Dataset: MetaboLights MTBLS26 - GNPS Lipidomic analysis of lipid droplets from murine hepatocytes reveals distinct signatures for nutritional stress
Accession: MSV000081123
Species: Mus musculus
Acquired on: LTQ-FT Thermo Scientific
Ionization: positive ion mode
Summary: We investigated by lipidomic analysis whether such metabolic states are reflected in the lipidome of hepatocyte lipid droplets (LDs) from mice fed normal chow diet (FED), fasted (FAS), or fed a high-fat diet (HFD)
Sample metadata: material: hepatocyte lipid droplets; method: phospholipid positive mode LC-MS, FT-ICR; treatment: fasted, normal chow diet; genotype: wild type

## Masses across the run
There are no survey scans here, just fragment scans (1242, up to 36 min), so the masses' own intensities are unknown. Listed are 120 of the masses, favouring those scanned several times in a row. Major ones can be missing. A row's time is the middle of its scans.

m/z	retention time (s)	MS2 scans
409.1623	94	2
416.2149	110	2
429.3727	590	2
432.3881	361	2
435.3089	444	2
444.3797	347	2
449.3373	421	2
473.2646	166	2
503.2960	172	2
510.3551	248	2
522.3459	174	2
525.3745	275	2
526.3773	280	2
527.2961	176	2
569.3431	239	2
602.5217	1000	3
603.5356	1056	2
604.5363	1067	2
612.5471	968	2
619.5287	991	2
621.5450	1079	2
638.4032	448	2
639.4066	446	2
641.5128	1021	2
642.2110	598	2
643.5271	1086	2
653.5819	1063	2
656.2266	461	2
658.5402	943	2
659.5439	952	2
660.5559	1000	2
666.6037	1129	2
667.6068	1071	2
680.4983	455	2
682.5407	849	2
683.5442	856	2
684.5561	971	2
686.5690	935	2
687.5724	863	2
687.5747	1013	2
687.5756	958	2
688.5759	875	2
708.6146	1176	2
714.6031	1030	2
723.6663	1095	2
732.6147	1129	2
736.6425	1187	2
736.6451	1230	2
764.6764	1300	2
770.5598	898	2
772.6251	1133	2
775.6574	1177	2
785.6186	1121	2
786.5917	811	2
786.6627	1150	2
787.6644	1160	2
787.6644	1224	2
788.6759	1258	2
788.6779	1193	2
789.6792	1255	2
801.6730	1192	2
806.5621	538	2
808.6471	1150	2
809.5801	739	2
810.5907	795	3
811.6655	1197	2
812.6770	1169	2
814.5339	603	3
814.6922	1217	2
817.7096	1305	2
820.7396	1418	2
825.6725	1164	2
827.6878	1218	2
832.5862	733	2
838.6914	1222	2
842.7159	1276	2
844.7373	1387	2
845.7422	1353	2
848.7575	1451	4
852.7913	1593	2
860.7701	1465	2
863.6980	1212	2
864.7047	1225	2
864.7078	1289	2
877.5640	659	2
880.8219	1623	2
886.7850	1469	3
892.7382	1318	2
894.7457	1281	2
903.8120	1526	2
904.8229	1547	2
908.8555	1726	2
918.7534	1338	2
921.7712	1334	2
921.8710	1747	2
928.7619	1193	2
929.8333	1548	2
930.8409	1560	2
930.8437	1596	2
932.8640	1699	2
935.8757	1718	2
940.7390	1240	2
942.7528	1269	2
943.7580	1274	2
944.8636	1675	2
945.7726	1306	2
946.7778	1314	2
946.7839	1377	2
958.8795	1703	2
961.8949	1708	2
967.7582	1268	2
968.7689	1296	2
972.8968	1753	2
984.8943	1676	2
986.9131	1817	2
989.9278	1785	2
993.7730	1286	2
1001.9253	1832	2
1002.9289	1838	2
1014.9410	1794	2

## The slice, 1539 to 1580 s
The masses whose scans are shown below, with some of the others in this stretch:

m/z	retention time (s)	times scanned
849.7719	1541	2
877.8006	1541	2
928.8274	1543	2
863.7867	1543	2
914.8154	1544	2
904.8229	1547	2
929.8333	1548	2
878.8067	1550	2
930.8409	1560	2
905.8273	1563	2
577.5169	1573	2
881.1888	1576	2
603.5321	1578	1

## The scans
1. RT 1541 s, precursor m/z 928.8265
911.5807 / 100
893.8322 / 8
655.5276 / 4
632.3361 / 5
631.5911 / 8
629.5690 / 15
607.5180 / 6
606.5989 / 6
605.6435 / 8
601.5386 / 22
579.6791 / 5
Best ion formula, uncertain: C59H110NO6+. This scan alone may not settle the call. Some main peaks are unassigned, so the spectrum may be mixed.

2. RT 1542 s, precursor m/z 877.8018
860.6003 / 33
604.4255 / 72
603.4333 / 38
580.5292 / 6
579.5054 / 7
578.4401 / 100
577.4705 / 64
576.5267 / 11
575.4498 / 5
Best ion formula, uncertain: C55H106NO6+. What was isolated is the M+1 isotope of that ion.

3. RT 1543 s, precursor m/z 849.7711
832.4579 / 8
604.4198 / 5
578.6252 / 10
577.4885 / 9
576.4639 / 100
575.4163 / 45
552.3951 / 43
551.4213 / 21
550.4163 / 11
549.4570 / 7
Best ion formula, uncertain: C53H102NO6+. What was isolated is the M+1 isotope of that ion.

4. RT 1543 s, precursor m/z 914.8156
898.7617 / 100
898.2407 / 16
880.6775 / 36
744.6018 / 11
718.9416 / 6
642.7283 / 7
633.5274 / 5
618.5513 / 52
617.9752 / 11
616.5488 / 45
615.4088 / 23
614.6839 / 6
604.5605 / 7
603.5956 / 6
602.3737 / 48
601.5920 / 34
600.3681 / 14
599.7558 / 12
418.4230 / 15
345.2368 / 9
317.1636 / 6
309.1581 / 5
Best ion formula, uncertain: C58H108NO6+. Some main peaks are unassigned, so the spectrum may be mixed.

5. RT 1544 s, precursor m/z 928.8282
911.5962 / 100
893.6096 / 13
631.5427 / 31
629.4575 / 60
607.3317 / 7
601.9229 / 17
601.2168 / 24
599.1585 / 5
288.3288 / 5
Best ion formula, uncertain: C59H110NO6+. This scan alone may not settle the call. Some main peaks are unassigned, so the spectrum may be mixed.

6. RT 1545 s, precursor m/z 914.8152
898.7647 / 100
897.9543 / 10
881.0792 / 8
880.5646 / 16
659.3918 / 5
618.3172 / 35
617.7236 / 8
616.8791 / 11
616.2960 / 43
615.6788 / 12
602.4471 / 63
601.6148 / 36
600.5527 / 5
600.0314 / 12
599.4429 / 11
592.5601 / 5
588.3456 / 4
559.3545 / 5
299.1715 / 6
Best ion formula, uncertain: C58H108NO6+. Some main peaks are unassigned, so the spectrum may be mixed.

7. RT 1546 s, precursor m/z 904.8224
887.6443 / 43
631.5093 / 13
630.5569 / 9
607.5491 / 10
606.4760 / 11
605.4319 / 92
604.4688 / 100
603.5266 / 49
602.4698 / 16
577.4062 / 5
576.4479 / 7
Best ion formula, uncertain: C57H108NO6+. What was isolated is the M+2 isotope of that ion.

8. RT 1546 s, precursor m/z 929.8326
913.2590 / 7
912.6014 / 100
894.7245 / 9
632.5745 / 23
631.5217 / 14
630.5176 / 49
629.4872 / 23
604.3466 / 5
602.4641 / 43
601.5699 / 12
Best ion formula, uncertain: C59H110NO6+. What was isolated is the M+1 isotope of that ion.

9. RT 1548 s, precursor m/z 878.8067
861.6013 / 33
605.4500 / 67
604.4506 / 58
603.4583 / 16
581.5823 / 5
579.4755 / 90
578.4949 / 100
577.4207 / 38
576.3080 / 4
Best ion formula, uncertain: C55H106NO6+. What was isolated is the M+2 isotope of that ion.

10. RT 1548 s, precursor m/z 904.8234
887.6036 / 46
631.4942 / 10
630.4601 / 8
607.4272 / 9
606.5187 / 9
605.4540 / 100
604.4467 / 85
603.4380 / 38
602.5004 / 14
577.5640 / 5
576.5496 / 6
Best ion formula, uncertain: C57H108NO6+. What was isolated is the M+2 isotope of that ion.

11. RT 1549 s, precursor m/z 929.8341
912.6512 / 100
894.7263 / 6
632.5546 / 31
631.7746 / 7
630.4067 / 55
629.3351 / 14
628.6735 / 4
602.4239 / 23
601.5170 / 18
Best ion formula, uncertain: C59H110NO6+. What was isolated is the M+1 isotope of that ion.

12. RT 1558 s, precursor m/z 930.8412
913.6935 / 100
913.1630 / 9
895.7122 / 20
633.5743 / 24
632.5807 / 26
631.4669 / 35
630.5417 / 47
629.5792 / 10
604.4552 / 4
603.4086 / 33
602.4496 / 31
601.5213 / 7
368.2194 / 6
Best ion formula, uncertain: C59H112NO6+. Some main peaks are unassigned, so the spectrum may be mixed.

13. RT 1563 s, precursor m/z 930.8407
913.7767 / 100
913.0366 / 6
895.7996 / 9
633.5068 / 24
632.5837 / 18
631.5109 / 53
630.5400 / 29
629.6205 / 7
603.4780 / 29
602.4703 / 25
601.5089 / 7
Best ion formula, uncertain: C59H112NO6+. This scan alone may not settle the call. Some main peaks are unassigned, so the spectrum may be mixed.

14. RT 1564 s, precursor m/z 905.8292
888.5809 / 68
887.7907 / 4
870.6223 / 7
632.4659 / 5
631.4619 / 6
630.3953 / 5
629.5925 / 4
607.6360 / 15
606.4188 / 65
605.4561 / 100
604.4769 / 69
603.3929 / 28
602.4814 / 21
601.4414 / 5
Best ion formula, uncertain: C57H110NO6+. What was isolated is the M+1 isotope of that ion.

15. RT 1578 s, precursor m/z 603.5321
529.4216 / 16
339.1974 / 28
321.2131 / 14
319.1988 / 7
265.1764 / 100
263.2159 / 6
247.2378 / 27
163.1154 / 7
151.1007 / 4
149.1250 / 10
Best ion formula, uncertain: C39H71O4+. Some main peaks are unassigned, so the spectrum may be mixed.

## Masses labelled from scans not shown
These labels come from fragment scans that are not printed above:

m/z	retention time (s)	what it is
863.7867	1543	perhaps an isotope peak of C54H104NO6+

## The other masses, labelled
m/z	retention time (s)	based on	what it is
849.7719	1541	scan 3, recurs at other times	perhaps an isotope peak of C53H102NO6+ (perhaps background, or a peak's tail)
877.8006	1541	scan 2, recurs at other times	perhaps an isotope peak of C55H106NO6+ (perhaps background, or a peak's tail)
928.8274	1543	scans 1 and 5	tentatively C59H110NO6+ (the spectrum may be mixed)
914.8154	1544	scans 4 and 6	tentatively C58H108NO6+ (the spectrum may be mixed)
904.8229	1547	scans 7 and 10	perhaps an isotope peak of C57H108NO6+
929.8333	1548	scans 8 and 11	perhaps an isotope peak of C59H110NO6+
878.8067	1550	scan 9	perhaps an isotope peak of C55H106NO6+
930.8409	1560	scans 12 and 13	tentatively C59H112NO6+ (the spectrum may be mixed)
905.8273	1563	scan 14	perhaps an isotope peak of C57H110NO6+
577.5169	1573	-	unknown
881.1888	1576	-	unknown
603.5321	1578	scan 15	tentatively C39H71O4+ (the spectrum may be mixed)